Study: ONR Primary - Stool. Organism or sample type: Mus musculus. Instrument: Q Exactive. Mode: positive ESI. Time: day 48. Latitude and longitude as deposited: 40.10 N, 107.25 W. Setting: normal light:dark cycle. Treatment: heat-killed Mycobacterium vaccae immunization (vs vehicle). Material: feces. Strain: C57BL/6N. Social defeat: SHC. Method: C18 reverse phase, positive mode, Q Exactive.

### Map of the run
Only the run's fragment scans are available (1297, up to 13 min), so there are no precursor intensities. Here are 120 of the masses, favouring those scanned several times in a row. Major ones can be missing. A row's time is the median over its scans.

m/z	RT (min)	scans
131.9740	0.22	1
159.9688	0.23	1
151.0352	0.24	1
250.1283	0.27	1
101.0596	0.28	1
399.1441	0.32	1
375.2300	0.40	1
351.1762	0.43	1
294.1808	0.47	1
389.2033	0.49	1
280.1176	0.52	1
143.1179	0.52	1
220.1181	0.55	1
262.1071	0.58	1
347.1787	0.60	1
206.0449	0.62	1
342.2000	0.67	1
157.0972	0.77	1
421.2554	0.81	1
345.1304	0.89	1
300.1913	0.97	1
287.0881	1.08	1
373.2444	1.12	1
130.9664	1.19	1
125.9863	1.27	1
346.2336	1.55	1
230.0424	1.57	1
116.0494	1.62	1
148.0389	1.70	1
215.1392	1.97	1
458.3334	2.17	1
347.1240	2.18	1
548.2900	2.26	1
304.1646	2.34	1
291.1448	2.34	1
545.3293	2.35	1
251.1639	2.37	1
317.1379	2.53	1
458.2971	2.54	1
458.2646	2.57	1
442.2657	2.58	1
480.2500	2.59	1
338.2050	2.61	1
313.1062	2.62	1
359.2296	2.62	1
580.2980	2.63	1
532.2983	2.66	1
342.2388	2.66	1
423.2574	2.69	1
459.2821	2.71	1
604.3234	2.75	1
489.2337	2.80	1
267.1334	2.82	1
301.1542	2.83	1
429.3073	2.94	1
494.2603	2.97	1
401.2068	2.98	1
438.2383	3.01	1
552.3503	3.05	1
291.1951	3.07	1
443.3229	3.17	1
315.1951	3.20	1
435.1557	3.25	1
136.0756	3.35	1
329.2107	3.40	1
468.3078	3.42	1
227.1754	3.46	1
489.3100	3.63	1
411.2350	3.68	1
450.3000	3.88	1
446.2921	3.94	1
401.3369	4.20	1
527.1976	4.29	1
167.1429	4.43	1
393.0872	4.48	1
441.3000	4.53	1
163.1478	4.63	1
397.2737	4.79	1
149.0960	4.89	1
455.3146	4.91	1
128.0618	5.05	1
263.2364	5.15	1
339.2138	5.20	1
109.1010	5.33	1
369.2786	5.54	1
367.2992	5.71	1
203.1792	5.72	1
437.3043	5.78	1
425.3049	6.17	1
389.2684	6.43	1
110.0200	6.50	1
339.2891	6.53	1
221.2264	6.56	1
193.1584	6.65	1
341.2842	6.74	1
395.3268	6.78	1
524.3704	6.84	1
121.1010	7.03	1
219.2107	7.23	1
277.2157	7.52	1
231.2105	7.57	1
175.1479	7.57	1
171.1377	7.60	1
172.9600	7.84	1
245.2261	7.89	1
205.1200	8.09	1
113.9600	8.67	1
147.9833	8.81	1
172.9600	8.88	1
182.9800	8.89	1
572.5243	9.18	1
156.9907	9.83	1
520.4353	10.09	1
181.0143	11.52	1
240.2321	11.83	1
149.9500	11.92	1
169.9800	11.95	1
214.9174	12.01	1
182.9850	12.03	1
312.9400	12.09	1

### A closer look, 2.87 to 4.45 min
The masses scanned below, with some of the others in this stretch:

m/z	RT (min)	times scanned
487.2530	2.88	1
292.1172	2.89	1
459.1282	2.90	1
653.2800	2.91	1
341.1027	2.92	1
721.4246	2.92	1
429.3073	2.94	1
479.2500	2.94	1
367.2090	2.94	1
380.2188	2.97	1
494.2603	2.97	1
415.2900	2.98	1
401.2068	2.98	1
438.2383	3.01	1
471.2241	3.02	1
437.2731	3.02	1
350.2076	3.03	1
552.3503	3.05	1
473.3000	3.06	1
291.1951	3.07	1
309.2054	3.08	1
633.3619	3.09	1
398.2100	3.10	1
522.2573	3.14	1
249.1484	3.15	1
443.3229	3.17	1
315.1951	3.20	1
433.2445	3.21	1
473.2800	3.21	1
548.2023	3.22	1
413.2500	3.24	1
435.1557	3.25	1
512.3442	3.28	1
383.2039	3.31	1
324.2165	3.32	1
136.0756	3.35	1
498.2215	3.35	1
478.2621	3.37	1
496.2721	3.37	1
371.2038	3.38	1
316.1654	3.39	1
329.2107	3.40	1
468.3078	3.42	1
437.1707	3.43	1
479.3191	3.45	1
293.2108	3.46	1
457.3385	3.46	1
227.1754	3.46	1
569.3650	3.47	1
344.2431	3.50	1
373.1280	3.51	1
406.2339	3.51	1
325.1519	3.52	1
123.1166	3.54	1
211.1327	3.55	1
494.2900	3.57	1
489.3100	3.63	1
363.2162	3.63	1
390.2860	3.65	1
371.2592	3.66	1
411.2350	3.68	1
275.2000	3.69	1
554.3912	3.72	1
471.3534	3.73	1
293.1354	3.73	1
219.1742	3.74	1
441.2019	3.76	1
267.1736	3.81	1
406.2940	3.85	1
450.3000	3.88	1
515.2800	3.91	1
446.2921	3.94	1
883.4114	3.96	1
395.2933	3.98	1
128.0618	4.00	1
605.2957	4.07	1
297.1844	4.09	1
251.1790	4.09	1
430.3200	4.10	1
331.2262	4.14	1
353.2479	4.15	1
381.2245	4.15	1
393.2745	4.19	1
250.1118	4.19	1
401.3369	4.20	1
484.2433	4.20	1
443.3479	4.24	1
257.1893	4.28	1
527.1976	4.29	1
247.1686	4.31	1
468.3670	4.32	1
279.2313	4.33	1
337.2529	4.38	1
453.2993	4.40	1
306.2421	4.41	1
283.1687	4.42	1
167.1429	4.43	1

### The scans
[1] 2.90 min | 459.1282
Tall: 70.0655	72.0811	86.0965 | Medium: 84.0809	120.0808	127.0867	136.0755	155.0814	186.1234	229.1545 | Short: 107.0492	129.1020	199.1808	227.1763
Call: Best ion formula, uncertain: C16H23N6O8S+. The call may need more than this one scan.
Possible structures for C16H22N6O8S [M+H]+ (probability):
- CSc1nc(NC(=O)NC(C(=O)O)C(C)O)c2ncn(C3OC(CO)C(O)C3O)c2n1 0.20
- not listed 0.80
Annotated peaks:
- 186.1234 C8H16N3O2+
- 155.0814 C7H11N2O2+
- 136.0755 C8H10NO+
- 129.1020 C6H13N2O+
- 127.0867 C6H11N2O+
- 120.0808 C8H10N+
- 107.0492 C7H7O+
- 86.0965 C5H12N+
- 84.0809 C5H10N+
- 72.0811 C4H10N+
- 70.0655 C4H8N+

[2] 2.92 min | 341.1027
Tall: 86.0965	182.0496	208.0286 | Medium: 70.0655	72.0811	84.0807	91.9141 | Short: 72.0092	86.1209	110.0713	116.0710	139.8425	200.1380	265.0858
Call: Small ions: 116.0710 C5H10NO2+, 110.0713 C5H8N3+, 86.0965 C5H12N+, 84.0807 C5H10N+, 72.0811 C4H10N+, 70.0655 C4H8N+. Often a marker: 86.0965 (leucine or isoleucine immonium), 84.0807 (lysine or pipecolate immonium), 70.0655 (proline immonium); isomers are possible. Tentative formulas, best first: C12H17N6O4S+ 0.32.

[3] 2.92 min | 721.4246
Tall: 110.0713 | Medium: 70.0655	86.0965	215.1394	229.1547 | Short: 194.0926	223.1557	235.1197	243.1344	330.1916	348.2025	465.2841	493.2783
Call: Likely formula C34H56N8O9 ([M+H]+, ion C34H57N8O9+).
Annotated peaks:
- 229.1547 C11H21N2O3+
- 215.1394 C10H19N2O3+
- 110.0713 C5H8N3+
- 86.0965 C5H12N+
- 70.0655 C4H8N+

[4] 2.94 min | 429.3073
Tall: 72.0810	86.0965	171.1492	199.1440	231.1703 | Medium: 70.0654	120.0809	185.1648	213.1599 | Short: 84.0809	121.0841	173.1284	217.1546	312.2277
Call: Likely formula C21H40N4O5 ([M+H]+, ion C21H41N4O5+).
Possible structures for C21H40N4O5 [M+H]+ (probability):
- CC(C)CC(NC(=O)C(NC(=O)C(N)C(C)C)C(C)C)C(=O)NC(C(=O)O)C(C)C (in silico) 0.09
- CCC(C)C(NC(=O)C(NC(=O)C(N)C(C)C)C(C)C)C(=O)NC(C(=O)O)C(C)C (in silico) 0.03
- not listed 0.88
Annotated peaks:
- 312.2277 C16H30N3O3+ loss of C5H11NO2
- 231.1703 C11H23N2O3+ loss of C10H18N2O2
- 217.1546 C10H21N2O3+
- 213.1599 C11H21N2O2+
- 199.1440 C10H19N2O2+
- 185.1648 C10H21N2O+
- 173.1284 C8H17N2O2+
- 171.1492 C9H19N2O+
- 120.0809 C8H10N+
- 86.0965 C5H12N+
- 84.0809 C5H10N+
- 72.0810 C4H10N+
- 70.0654 C4H8N+

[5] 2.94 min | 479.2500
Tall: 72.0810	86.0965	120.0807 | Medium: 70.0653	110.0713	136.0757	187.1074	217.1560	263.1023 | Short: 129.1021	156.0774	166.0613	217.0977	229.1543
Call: Likely formula C23H34N4O7 ([M+H]+, ion C23H35N4O7+). Likely class: Polypeptides.
Possible structures for C23H34N4O7 [M+H]+ (probability):
- CC(C)C(NC(=O)C(NC(=O)C(CC(=O)O)NC(=O)C(N)Cc1ccccc1)C(C)C)C(=O)O (in silico) 0.13
- not listed 0.87
Annotated peaks:
- 263.1023 C13H15N2O4+
- 229.1543 C11H21N2O3+
- 217.0977 C12H13N2O2+
- 187.1074 C8H15N2O3+
- 166.0613 C7H8N3O2+
- 156.0774 C6H10N3O2+
- 136.0757 C8H10NO+
- 129.1021 C6H13N2O+
- 120.0807 C8H10N+
- 110.0713 C5H8N3+
- 86.0965 C5H12N+
- 72.0810 C4H10N+
- 70.0653 C4H8N+

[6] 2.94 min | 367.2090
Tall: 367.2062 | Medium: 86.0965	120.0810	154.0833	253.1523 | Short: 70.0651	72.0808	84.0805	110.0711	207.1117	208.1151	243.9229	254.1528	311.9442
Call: Small ions: 120.0810 C8H10N+, 110.0711 C5H8N3+, 86.0965 C5H12N+, 84.0805 C5H10N+, 72.0808 C4H10N+, 70.0651 C4H8N+. Often a marker: 120.0810 (phenylalanine immonium), 86.0965 (leucine or isoleucine immonium), 70.0651 (proline immonium); isomers are possible.

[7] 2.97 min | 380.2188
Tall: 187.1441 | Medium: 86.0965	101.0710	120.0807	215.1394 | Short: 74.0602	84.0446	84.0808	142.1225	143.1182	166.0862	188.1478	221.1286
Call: Likely formula C19H29N3O5 ([M+H]+, ion C19H30N3O5+). Likely class: Polypeptides.
Possible structures for C19H29N3O5 [M+H]+ (probability):
- Thr-Ile-Phe, CCC(C)C(NC(=O)C(N)C(C)O)C(=O)NC(Cc1ccccc1)C(=O)O 0.44
- Thr-Leu-Phe, CC(C)CC(NC(=O)C(N)C(C)O)C(=O)NC(Cc1ccccc1)C(=O)O 0.07
- not listed 0.49
Annotated peaks:
- 215.1394 C10H19N2O3+ loss of C9H11NO2
- 187.1441 C9H19N2O2+ loss of C10H11NO3
- 166.0862 C9H12NO2+
- 143.1182 C7H15N2O+
- 142.1225 C8H16NO+
- 120.0807 C8H10N+
- 101.0710 C4H9N2O+
- 86.0965 C5H12N+
- 74.0602 C3H8NO+

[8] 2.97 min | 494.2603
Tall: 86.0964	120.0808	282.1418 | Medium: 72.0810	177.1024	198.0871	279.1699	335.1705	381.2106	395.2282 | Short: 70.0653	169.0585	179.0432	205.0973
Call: Likely formula C23H35N5O7 ([M+H]+, ion C23H36N5O7+). Likely class: Polypeptides.
Annotated peaks:
- 395.2282 C19H31N4O5+ loss of C4H5NO2
- 335.1705 C16H23N4O4+ loss of C7H13NO3
- 282.1418 C8H20N5O6+
- 279.1699 C15H23N2O3+
- 205.0973 C11H13N2O2+
- 198.0871 C8H12N3O3+
- 177.1024 C10H13N2O+
- 120.0808 C8H10N+
- 86.0964 C5H12N+
- 72.0810 C4H10N+
- 70.0653 C4H8N+

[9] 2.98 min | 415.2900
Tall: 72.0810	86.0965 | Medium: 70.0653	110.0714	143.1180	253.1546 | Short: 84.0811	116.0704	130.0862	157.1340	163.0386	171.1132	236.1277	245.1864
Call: Likely formula C20H38N4O5 ([M+H]+, ion C20H39N4O5+). Likely class: Polypeptides.
Annotated peaks:
- 253.1546 C13H21N2O3+ loss of C7H18N2O2
- 245.1864 C12H25N2O3+ loss of C8H14N2O2
- 171.1132 C8H15N2O2+
- 163.0386 C9H7O3+
- 157.1340 C8H17N2O+
- 143.1180 C7H15N2O+
- 130.0862 C6H12NO2+
- 116.0704 C5H10NO2+
- 110.0714 C5H8N3+
- 86.0965 C5H12N+
- 84.0811 C5H10N+
- 72.0810 C4H10N+
- 70.0653 C4H8N+

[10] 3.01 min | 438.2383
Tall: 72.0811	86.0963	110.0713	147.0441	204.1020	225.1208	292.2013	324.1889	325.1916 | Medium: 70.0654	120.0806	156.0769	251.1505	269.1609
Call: Ion formula C25H32N3O4+; adduct and structure open.
Annotated peaks:
- 325.1916 C20H25N2O2+ loss of C5H7NO2
- 292.2013 C16H26N3O2+ loss of C9H6O2
- 204.1020 C12H14NO2+
- 156.0769 C6H10N3O2+
- 147.0441 C9H7O2+
- 120.0806 C8H10N+
- 110.0713 C5H8N3+
- 86.0963 C5H12N+
- 72.0811 C4H10N+
- 70.0654 C4H8N+

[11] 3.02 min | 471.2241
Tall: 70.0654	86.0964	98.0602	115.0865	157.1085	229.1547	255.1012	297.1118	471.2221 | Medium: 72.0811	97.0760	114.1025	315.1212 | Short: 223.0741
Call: Small ions: 157.1085 C6H13N4O+, 115.0865 C5H11N2O+, 114.1025 C5H12N3+, 98.0602 C5H8NO+, 97.0760 C5H9N2+, 86.0964 C5H12N+, 72.0811 C4H10N+, 70.0654 C4H8N+. Often a marker: 86.0964 (leucine or isoleucine immonium), 70.0654 (proline immonium); isomers are possible.

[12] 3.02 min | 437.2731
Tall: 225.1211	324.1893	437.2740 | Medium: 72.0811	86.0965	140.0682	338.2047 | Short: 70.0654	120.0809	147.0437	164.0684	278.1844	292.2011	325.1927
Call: Appears at about the same time as scan 9, and together they fit one molecule, C20H38N4O5, as [M+H]+ there and [M+Na]+ here. That would make the ion C20H38N4NaO5+.
Annotated peaks:
- 437.2740 C20H38N4NaO5+ precursor
- 338.2047 C15H29N3NaO4+ loss of C5H9NO
- 324.1893 C14H27N3NaO4+ loss of C6H11NO
- 278.1844 C13H25N3NaO2+ loss of C7H13NO3
- 225.1211 C9H18N2NaO3+
- 164.0684 C7H11NNaO2+
- 147.0437 C9H7O2+
- 140.0682 C5H11NNaO2+
- 120.0809 C8H10N+
- 86.0965 C5H12N+
- 72.0811 C4H10N+
- 70.0654 C4H8N+

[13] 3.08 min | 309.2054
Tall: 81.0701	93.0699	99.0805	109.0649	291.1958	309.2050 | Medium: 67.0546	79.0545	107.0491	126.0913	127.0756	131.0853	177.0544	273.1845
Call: Ion formula C18H29O4+; adduct and structure open.
Annotated peaks:
- 309.2050 C18H29O4+ precursor
- 291.1958 C18H27O3+ loss of H2O
- 273.1845 C18H25O2+ loss of 2 H2O
- 131.0853 C10H11+ loss of C8H18O4
- 127.0756 C7H11O2+ loss of C11H18O2
- 109.0649 C7H9O+
- 107.0491 C7H7O+
- 99.0805 C6H11O+
- 93.0699 C7H9+
- 81.0701 C6H9+
- 79.0545 C6H7+
- 67.0546 C5H7+

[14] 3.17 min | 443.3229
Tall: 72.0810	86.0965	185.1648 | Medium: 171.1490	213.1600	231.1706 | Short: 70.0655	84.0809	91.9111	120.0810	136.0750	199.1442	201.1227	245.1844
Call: Likely formula C22H42N4O5 ([M+H]+, ion C22H43N4O5+). Likely class: Polypeptides.
Annotated peaks:
- 231.1706 C11H23N2O3+
- 213.1600 C11H21N2O2+
- 199.1442 C10H19N2O2+
- 185.1648 C10H21N2O+
- 171.1490 C9H19N2O+
- 86.0965 C5H12N+
- 84.0809 C5H10N+
- 72.0810 C4H10N+
- 70.0655 C4H8N+

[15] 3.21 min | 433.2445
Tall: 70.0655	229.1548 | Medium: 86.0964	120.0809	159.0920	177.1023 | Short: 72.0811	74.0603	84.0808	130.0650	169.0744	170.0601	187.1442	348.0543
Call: Likely formula C22H32N4O5 ([M+H]+, ion C22H33N4O5+). Likely class: Polypeptides.
Possible structures for C22H32N4O5 [M+H]+ (probability):
- CCC(C)C(NC(=O)C1CCCN1C(=O)C(Cc1ccccc1)NC(=O)CN)C(=O)O (in silico) 0.09
- CC(C)CC(NC(=O)C1CCCN1C(=O)C(Cc1ccccc1)NC(=O)CN)C(=O)O (in silico) 0.04
- not listed 0.87
Annotated peaks:
- 229.1548 C11H21N2O3+
- 187.1442 C9H19N2O2+
- 177.1023 C10H13N2O+
- 170.0601 C11H8NO+
- 159.0920 C10H11N2+
- 120.0809 C8H10N+
- 86.0964 C5H12N+
- 84.0808 C5H10N+
- 72.0811 C4H10N+
- 70.0655 C4H8N+

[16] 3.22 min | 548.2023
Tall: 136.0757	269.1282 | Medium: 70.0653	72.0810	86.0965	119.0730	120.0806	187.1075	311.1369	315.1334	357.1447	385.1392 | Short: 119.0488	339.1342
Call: Likely formula C29H29N3O8 ([M+H]+, ion C29H30N3O8+). Likely class: Carboxylic acids and derivatives.
Possible structures for C29H29N3O8 [M+H]+ (probability):
- CC(=O)NC1Cc2cccc(c2)Oc2cc(ccc2O)CC(C(=O)O)NC(=O)C(Cc2ccc(O)cc2)NC1=O 0.26
- CC(=O)NC1Cc2ccc(cc2)Oc2cc(ccc2O)CC(C(=O)O)N=C(O)C(Cc2ccc(O)cc2)N=C1O 0.19
- CC(=O)NC1Cc2ccc(O)c(c2)Oc2ccc(cc2)CC(C(=O)O)NC(=O)C(Cc2ccc(O)cc2)NC1=O (in silico) 0.03
- not listed 0.52
Annotated peaks:
- 385.1392 C20H21N2O6+ loss of C9H9NO2
- 357.1447 C19H21N2O5+ loss of C10H9NO3
- 339.1342 C19H19N2O4+
- 315.1334 C17H19N2O4+
- 311.1369 C15H21NO6+•
- 269.1282 C16H17N2O2+
- 187.1075 C8H15N2O3+
- 136.0757 C8H10NO+
- 120.0806 C8H10N+
- 119.0730 C8H9N+•
- 119.0488 C8H7O+
- 86.0965 C5H12N+
- 72.0810 C4H10N+
- 70.0653 C4H8N+

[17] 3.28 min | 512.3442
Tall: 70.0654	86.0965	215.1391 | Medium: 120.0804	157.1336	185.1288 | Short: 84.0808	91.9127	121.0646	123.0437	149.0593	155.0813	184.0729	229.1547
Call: Likely formula C25H45N5O6 ([M+H]+, ion C25H46N5O6+). Likely class: Polypeptides.
Annotated peaks:
- 215.1391 C10H19N2O3+
- 185.1288 C9H17N2O2+
- 157.1336 C8H17N2O+
- 155.0813 C7H11N2O2+
- 149.0593 C9H9O2+
- 123.0437 C7H7O2+
- 120.0804 C8H10N+
- 86.0965 C5H12N+
- 84.0808 C5H10N+
- 70.0654 C4H8N+

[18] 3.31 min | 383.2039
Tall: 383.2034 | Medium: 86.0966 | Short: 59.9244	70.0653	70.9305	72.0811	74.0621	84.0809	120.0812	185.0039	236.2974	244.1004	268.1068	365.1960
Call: Formula only (level 4): C22H24F2N4, [M+H]+.
Annotated peaks:
- 383.2034 C22H25F2N4+ precursor
- 268.1068 C18H14F2+•
- 244.1004 C17H12N2+•
- 120.0812 C8H10N+
- 86.0966 C5H12N+
- 84.0809 C5H10N+
- 72.0811 C4H10N+
- 70.0653 C4H8N+

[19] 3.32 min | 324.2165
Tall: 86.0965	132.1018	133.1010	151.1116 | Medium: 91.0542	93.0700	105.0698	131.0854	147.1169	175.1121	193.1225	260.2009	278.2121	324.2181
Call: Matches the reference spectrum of JA-L-Ile. Formula C18H29NO4, ion [M+H]+, structure CCC=CCC1C(=O)CCC1CC(=O)NC(C(=O)O)C(C)CC. Regioisomers cannot be ruled out by MS2. Belongs to Organic acids and derivatives > Carboxylic acids and derivatives.
Annotated peaks:
- 324.2181 C18H30NO4+ precursor
- 278.2121 C17H28NO2+ loss of CH2O2
- 260.2009 C17H26NO+ loss of CH2O2 + H2O
- 193.1225 C12H17O2+ loss of C6H13NO2
- 175.1121 C12H15O+ loss of C6H15NO3
- 151.1116 C10H15O+ loss of C8H15NO3
- 147.1169 C11H15+ loss of C7H15NO4
- 133.1010 C10H13+ loss of C8H17NO4
- 132.1018 C6H14NO2+ loss of C12H16O2
- 131.0854 C10H11+ loss of C8H19NO4
- 105.0698 C8H9+
- 93.0700 C7H9+
- 91.0542 C7H7+
- 86.0965 C5H12N+

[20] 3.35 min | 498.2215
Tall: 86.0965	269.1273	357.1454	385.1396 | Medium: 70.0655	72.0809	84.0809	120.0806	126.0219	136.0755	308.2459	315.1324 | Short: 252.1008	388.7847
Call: Likely formula C26H31N3O7 ([M+H]+, ion C26H32N3O7+). Likely class: Carboxylic acids and derivatives.
Possible structures for C26H31N3O7 [M+H]+ (probability):
- CC(=O)NC1Cc2ccc(O)c(c2)Oc2ccc(cc2)CC(C(=O)O)NC(=O)C(CC(C)C)NC1=O (in silico) 0.07
- CCC(C)C1NC(=O)C(NC(C)=O)Cc2ccc(O)c(c2)Oc2ccc(cc2)CC(C(=O)O)NC1=O (in silico) 0.03
- not listed 0.90
Annotated peaks:
- 385.1396 C20H21N2O6+ loss of C6H11NO
- 357.1454 C19H21N2O5+ loss of C7H11NO2
- 315.1324 C14H21NO7+•
- 136.0755 C8H10NO+
- 120.0806 C8H10N+
- 86.0965 C5H12N+
- 84.0809 C5H10N+
- 72.0809 C4H10N+
- 70.0655 C4H8N+

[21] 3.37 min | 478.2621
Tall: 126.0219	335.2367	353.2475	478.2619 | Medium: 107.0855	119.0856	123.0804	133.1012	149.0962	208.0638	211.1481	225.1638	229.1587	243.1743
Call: Ion formula C26H40NO5S+; adduct and structure open. Likely class: Steroids and steroid derivatives.
Annotated peaks:
- 478.2619 C26H40NO5S+ precursor
- 353.2475 C24H33O2+ loss of C2H7NO3S
- 335.2367 C24H31O+
- 243.1743 C17H23O+
- 229.1587 C16H21O+
- 225.1638 C17H21+
- 211.1481 C16H19+
- 208.0638 C7H14NO4S+
- 149.0962 C10H13O+
- 133.1012 C10H13+
- 126.0219 C2H8NO3S+
- 123.0804 C8H11O+
- 119.0856 C9H11+
- 107.0855 C8H11+

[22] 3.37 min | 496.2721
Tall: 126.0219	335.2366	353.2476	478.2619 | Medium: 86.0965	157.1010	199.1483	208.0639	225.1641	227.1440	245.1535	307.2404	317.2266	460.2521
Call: [M+H-H2O]+ of C26H43NO7S; probably CC(CCC(=O)NCCS(=O)(=O)O)C1CCC2C3C(O)CC4CC(=O)CCC4(C)C3CC(O)C12C or a near isomer. Likely class: Steroids and steroid derivatives.
Possible structures (probability):
- CC(CCC(=O)NCCS(=O)(=O)O)C1CCC2C3C(O)CC4CC(=O)CCC4(C)C3CC(O)C12C as [M+H-H2O]+ 0.19
- CC(CCC(=O)NCCS(=O)(=O)O)C1CCC2C3CCC4CC(=O)CCC4(C)C3=CC(O)C12C as [M+H]+ (in silico) 0.11
- not listed 0.70
Annotated peaks:
- 478.2619 C26H40NO5S+ loss of H2O
- 460.2521 C26H38NO4S+ loss of 2 H2O
- 353.2476 C24H33O2+
- 335.2366 C24H31O+
- 317.2266 C24H29+
- 245.1535 C16H21O2+
- 227.1440 C16H19O+
- 225.1641 C17H21+
- 208.0639 C7H14NO4S+
- 199.1483 C15H19+
- 157.1010 C12H13+
- 126.0219 C2H8NO3S+
- 86.0965 C5H12N+

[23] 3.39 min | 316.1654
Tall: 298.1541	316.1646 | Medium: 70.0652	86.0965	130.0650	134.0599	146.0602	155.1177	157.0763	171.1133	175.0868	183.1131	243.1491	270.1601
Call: [M+H]+ of C17H21N3O3; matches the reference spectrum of CC(C)CC1NC(=O)C2CC3(O)c4ccccc4NC3N2C1=O. Isomers are not excluded. (Indoles and derivatives).
Annotated peaks:
- 316.1646 C17H22N3O3+ precursor
- 298.1541 C17H20N3O2+ loss of H2O
- 270.1601 C16H20N3O+ loss of CH2O2
- 243.1491 C15H19N2O+ loss of C2H3NO2
- 183.1131 C9H15N2O2+ loss of C8H7NO
- 175.0868 C10H11N2O+ loss of C7H11NO2
- 171.1133 C8H15N2O2+ loss of C9H7NO
- 157.0763 C10H9N2+ loss of C7H13NO3
- 155.1177 C8H15N2O+ loss of C9H7NO2
- 146.0602 C9H8NO+ loss of C8H14N2O2
- 134.0599 C8H8NO+ loss of C9H14N2O2
- 130.0650 C9H8N+ loss of C8H14N2O3
- 86.0965 C5H12N+

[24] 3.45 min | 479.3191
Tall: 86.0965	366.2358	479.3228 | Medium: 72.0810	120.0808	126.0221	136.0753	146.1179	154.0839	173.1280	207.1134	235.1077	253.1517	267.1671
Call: Likely formula C23H44N4O5 ([M+Na]+, ion C23H44N4NaO5+). Another ion of the same compound would help confirm this.
Annotated peaks:
- 479.3228 C23H44N4NaO5+ precursor
- 366.2358 C17H33N3NaO4+ loss of C6H11NO
- 253.1517 C11H22N2NaO3+
- 235.1077 C12H15N2O3+
- 207.1134 C11H15N2O2+
- 173.1280 C8H17N2O2+
- 154.0839 C6H13NNaO2+
- 146.1179 C7H16NO2+
- 136.0753 C8H10NO+
- 120.0808 C8H10N+
- 86.0965 C5H12N+
- 72.0810 C4H10N+

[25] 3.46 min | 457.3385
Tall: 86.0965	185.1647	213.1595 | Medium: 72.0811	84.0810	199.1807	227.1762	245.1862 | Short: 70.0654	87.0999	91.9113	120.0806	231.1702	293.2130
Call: Elutes with scan 24, and together they fit one molecule, C23H44N4O5, as [M+Na]+ there and [M+H]+ here. So this ion is probably C23H45N4O5+.
Annotated peaks:
- 245.1862 C12H25N2O3+
- 227.1762 C12H23N2O2+
- 213.1595 C11H21N2O2+
- 199.1807 C11H23N2O+
- 185.1647 C10H21N2O+
- 86.0965 C5H12N+
- 84.0810 C5H10N+
- 72.0811 C4H10N+
- 70.0654 C4H8N+

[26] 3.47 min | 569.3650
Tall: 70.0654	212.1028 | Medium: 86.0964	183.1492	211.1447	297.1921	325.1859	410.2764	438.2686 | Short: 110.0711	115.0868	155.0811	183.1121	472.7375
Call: Likely formula C27H48N6O7 ([M+H]+, ion C27H49N6O7+). Likely class: Polypeptides.
Annotated peaks:
- 410.2764 C20H36N5O4+ loss of C7H13NO3
- 325.1859 C15H25N4O4+
- 297.1921 C14H25N4O3+
- 212.1028 C9H14N3O3+
- 211.1447 C11H19N2O2+
- 183.1492 C10H19N2O+
- 183.1121 C9H15N2O2+
- 115.0868 C5H11N2O+
- 86.0964 C5H12N+
- 70.0654 C4H8N+

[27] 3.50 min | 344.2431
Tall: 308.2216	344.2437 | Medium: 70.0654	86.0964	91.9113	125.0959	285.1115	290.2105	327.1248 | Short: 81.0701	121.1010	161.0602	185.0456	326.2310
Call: Ion formula C18H34NO5+; adduct and structure open.
Annotated peaks:
- 344.2437 C18H34NO5+ precursor
- 308.2216 C18H30NO3+ loss of 2 H2O
- 290.2105 C18H28NO2+ loss of 3 H2O
- 161.0602 C10H9O2+
- 125.0959 C8H13O+
- 121.1010 C9H13+
- 86.0964 C5H12N+
- 81.0701 C6H9+
- 70.0654 C4H8N+

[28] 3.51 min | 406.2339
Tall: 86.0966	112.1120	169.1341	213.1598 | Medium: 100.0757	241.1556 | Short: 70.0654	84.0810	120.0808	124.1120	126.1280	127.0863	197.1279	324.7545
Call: Likely formula C21H31N3O5 ([M+H]+, ion C21H32N3O5+).
Annotated peaks:
- 241.1556 C12H21N2O3+ loss of C9H11NO2
- 213.1598 C11H21N2O2+ loss of C10H11NO3
- 197.1279 C10H17N2O2+
- 169.1341 C9H17N2O+
- 127.0863 C6H11N2O+
- 126.1280 C8H16N+
- 124.1120 C8H14N+
- 120.0808 C8H10N+
- 112.1120 C7H14N+
- 100.0757 C5H10NO+
- 86.0966 C5H12N+
- 84.0810 C5H10N+
- 70.0654 C4H8N+

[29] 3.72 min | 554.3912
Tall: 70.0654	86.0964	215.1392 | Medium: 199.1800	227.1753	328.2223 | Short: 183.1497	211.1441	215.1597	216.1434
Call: Likely formula C28H51N5O6 ([M+H]+, ion C28H52N5O6+). Likely class: Polypeptides.
Annotated peaks:
- 328.2223 C16H30N3O4+
- 227.1753 C12H23N2O2+
- 215.1392 C10H19N2O3+
- 211.1441 C11H19N2O2+
- 199.1800 C11H23N2O+
- 86.0964 C5H12N+
- 70.0654 C4H8N+

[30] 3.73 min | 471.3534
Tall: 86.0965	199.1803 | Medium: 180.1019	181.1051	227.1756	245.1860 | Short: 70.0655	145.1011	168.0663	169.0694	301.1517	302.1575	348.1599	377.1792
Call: Likely formula C24H46N4O5 ([M+H]+, ion C24H47N4O5+).
Annotated peaks:
- 245.1860 C12H25N2O3+
- 227.1756 C12H23N2O2+
- 199.1803 C11H23N2O+
- 180.1019 C10H14NO2+
- 86.0965 C5H12N+

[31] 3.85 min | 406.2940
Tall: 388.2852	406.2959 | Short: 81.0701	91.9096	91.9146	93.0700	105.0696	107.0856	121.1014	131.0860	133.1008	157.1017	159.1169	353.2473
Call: Ion formula C24H40NO4+; adduct and structure open. Likely class: Steroids and steroid derivatives.
Possible structures for C24H39NO4 [M+H]+ (probability):
- CC(CCC(=O)O)C1CCC2C3NC(=O)CC4CC(O)CCC4(C)C3CCC12C 0.14
- CC(CCC(=O)O)C1CCC2C3C(=NO)CC4CC(O)CCC4(C)C3CCC12C 0.04
- CC(CCC(=O)O)C1CCC2C3CCC4CC(O)CCC4(C)C3CC(=O)NC12C 0.04
- not listed 0.78
Annotated peaks:
- 406.2959 C24H40NO4+ precursor
- 388.2852 C24H38NO3+ loss of H2O
- 353.2473 C24H33O2+ loss of 2 H2O + NH3
- 159.1169 C12H15+
- 157.1017 C12H13+
- 133.1008 C10H13+
- 131.0860 C10H11+
- 121.1014 C9H13+
- 107.0856 C8H11+
- 105.0696 C8H9+
- 93.0700 C7H9+
- 81.0701 C6H9+

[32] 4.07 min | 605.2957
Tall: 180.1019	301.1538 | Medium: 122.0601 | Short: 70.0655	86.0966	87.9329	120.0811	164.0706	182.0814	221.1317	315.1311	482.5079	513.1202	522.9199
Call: Likely formula C33H40N4O7 ([M+H]+, ion C33H41N4O7+). Likely class: Tetrapyrroles and derivatives.
Annotated peaks:
- 301.1538 C17H21N2O3+
- 221.1317 C17H17+
- 182.0814 C9H12NO3+
- 180.1019 C10H14NO2+
- 122.0601 C7H8NO+
- 86.0966 C5H12N+
- 70.0655 C4H8N+

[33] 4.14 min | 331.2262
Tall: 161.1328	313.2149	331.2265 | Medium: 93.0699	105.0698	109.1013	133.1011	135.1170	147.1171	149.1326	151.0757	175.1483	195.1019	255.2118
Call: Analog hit: Muricholic acid | CC(CCC(=O)O)C1CCC2C3C(O)C(O)C4CC(O)CCC4(C)C3CCC12C | [M+H-2H2O]+ | delta -42.0470 | -C3H6. That gives C21H31O3+. The formula is firmer than the structure.
Annotated peaks:
- 331.2265 C21H31O3+ precursor
- 313.2149 C21H29O2+ loss of H2O
- 255.2118 C19H27+ loss of C2H4O3
- 175.1483 C13H19+ loss of C8H12O3
- 161.1328 C12H17+ loss of C9H14O3
- 151.0757 C9H11O2+ loss of C12H20O
- 149.1326 C11H17+ loss of C10H14O3
- 147.1171 C11H15+ loss of C10H16O3
- 135.1170 C10H15+ loss of C11H16O3
- 133.1011 C10H13+ loss of C11H18O3
- 109.1013 C8H13+
- 105.0698 C8H9+
- 93.0699 C7H9+

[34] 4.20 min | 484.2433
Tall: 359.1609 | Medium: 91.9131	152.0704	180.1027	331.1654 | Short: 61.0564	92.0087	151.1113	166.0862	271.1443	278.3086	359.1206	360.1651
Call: Likely formula C26H33N3O6 ([M+H]+, ion C26H34N3O6+). Likely class: Tetrapyrroles and derivatives.
Annotated peaks:
- 359.1609 C19H23N2O5+ loss of C7H11NO
- 331.1654 C18H23N2O4+ loss of C8H11NO2
- 271.1443 C16H19N2O2+
- 180.1027 C10H14NO2+
- 166.0862 C9H12NO2+
- 152.0704 C8H10NO2+
- 151.1113 C10H15O+

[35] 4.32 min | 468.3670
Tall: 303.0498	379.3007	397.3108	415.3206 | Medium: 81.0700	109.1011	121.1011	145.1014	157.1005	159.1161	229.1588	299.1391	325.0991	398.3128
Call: Likely formula C27H46O5 ([M+NH4]+, ion C27H50NO5+). Likely class: Steroids and steroid derivatives.
Annotated peaks:
- 415.3206 C27H43O3+ loss of 2 H2O + NH3
- 397.3108 C27H41O2+
- 379.3007 C27H39O+
- 229.1588 C16H21O+
- 159.1161 C12H15+
- 157.1005 C12H13+
- 145.1014 C11H13+
- 121.1011 C9H13+
- 109.1011 C8H13+
- 81.0700 C6H9+

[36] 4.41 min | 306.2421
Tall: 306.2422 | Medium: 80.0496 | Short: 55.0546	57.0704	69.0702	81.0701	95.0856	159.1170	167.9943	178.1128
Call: Ion formula C19H32NO2+; adduct and structure open.
Annotated peaks:
- 306.2422 C19H32NO2+ precursor
- 81.0701 C6H9+
- 80.0496 C5H6N+
- 69.0702 C5H9+
- 55.0546 C4H7+

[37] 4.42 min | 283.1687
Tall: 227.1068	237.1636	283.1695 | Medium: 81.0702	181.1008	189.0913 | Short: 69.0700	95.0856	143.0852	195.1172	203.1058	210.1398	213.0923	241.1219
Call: Best ion formula, uncertain: C19H23O2+.
Annotated peaks:
- 283.1695 C19H23O2+ precursor
- 241.1219 C16H17O2+ loss of C3H6
- 237.1636 C18H21+ loss of CH2O2
- 227.1068 C15H15O2+ loss of C4H8
- 203.1058 C13H15O2+ loss of C6H8
- 195.1172 C15H15+ loss of C4H8O2
- 189.0913 C12H13O2+ loss of C7H10
- 181.1008 C14H13+ loss of C5H10O2
- 143.0852 C11H11+ loss of C8H12O2
- 95.0856 C7H11+ loss of C12H12O2
- 81.0702 C6H9+
- 69.0700 C5H9+

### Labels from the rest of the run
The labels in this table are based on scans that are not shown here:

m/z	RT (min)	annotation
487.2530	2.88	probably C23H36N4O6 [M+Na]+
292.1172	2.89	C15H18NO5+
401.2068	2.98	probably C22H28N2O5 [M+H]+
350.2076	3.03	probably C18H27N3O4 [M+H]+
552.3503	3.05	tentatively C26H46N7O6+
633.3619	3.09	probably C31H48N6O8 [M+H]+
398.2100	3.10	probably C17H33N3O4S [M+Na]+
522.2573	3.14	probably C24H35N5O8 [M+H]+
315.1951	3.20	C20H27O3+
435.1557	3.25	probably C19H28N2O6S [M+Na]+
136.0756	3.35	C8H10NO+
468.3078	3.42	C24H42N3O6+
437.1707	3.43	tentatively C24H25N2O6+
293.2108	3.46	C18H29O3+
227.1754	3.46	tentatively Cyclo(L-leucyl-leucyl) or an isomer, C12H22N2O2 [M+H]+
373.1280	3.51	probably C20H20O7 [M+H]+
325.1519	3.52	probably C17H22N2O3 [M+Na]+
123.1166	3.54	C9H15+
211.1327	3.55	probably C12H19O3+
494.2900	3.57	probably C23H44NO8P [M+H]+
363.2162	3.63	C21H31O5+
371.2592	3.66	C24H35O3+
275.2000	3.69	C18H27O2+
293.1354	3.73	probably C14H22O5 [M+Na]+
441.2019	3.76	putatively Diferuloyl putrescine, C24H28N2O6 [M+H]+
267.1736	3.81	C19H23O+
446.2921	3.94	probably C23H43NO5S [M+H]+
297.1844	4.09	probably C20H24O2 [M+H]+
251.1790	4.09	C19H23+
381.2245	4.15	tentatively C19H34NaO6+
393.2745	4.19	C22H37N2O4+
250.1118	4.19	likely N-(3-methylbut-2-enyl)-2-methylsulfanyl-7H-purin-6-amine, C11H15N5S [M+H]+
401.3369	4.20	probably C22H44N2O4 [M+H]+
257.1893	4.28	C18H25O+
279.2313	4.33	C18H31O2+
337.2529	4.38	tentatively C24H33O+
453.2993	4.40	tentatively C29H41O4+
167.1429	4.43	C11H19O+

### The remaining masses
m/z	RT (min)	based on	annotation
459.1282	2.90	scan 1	tentatively C16H23N6O8S+
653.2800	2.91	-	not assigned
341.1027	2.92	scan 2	not assigned
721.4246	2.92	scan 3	probably C34H56N8O9 [M+H]+
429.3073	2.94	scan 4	probably C21H40N4O5 [M+H]+
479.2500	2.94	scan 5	probably C23H34N4O7 [M+H]+
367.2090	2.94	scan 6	not assigned
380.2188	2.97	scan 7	probably C19H29N3O5 [M+H]+
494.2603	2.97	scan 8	probably C23H35N5O7 [M+H]+
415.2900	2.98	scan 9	probably C20H38N4O5 [M+H]+
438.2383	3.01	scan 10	C25H32N3O4+
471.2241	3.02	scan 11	not assigned
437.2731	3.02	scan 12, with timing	probably [M+Na]+ of the molecule that gives 415.2900 (C20H38N4O5)
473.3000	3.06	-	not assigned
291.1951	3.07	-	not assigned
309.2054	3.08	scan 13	C18H29O4+
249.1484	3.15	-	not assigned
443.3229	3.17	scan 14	probably C22H42N4O5 [M+H]+
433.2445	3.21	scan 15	probably C22H32N4O5 [M+H]+
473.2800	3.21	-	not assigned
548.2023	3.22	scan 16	probably C29H29N3O8 [M+H]+
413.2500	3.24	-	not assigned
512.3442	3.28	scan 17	probably C25H45N5O6 [M+H]+
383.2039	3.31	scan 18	probably C22H24F2N4 [M+H]+
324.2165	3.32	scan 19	putatively JA-L-Ile or an isomer, C18H29NO4 [M+H]+
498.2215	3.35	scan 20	probably C26H31N3O7 [M+H]+
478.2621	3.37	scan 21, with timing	probably [M+H-2H2O]+ of the molecule that gives 496.2721 (C26H43NO7S)
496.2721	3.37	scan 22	likely CC(CCC(=O)NCCS(=O)(=O)O)C1CCC2C3C(O)CC4CC(=O)CCC4(C)C3CC(O)C12C or an isomer, C26H43NO7S [M+H-H2O]+
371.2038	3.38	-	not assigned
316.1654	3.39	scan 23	putatively CC(C)CC1NC(=O)C2CC3(O)c4ccccc4NC3N2C1=O or an isomer, C17H21N3O3 [M+H]+
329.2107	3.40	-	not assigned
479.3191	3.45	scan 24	probably C23H44N4O5 [M+Na]+
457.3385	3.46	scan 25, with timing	probably [M+H]+ of the molecule that gives 479.3191 (C23H44N4O5)
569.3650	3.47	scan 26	probably C27H48N6O7 [M+H]+
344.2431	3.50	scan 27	C18H34NO5+
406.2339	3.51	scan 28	probably C21H31N3O5 [M+H]+
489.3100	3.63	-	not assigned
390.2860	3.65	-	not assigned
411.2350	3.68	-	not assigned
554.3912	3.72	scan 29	probably C28H51N5O6 [M+H]+
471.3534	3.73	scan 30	probably C24H46N4O5 [M+H]+
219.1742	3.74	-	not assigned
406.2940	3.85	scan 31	C24H40NO4+
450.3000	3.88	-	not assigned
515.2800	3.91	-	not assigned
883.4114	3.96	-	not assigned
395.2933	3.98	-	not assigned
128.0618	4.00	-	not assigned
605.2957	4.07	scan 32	probably C33H40N4O7 [M+H]+
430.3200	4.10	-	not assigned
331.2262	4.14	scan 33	C21H31O3+
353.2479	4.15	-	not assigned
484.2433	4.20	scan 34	probably C26H33N3O6 [M+H]+
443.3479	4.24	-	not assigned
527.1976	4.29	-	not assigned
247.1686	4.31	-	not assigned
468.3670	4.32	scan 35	probably C27H46O5 [M+NH4]+
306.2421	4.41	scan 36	C19H32NO2+
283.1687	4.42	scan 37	tentatively C19H23O2+

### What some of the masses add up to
- At 2.98 min, 2 masses probably come from one molecule, C20H38N4O5: 415.2900 [M+H]+ and 437.2731 [M+Na]+.
- At 3.37 min, 2 masses probably come from one molecule, likely CC(CCC(=O)NCCS(=O)(=O)O)C1CCC2C3C(O)CC4CC(=O)CCC4(C)C3CC(O)C12C or an isomer (C26H43NO7S): 496.2721 [M+H-H2O]+ and 478.2621 [M+H-2H2O]+.
- At 3.45 min, 2 masses probably come from one molecule, C23H44N4O5: 479.3191 [M+Na]+ and 457.3385 [M+H]+.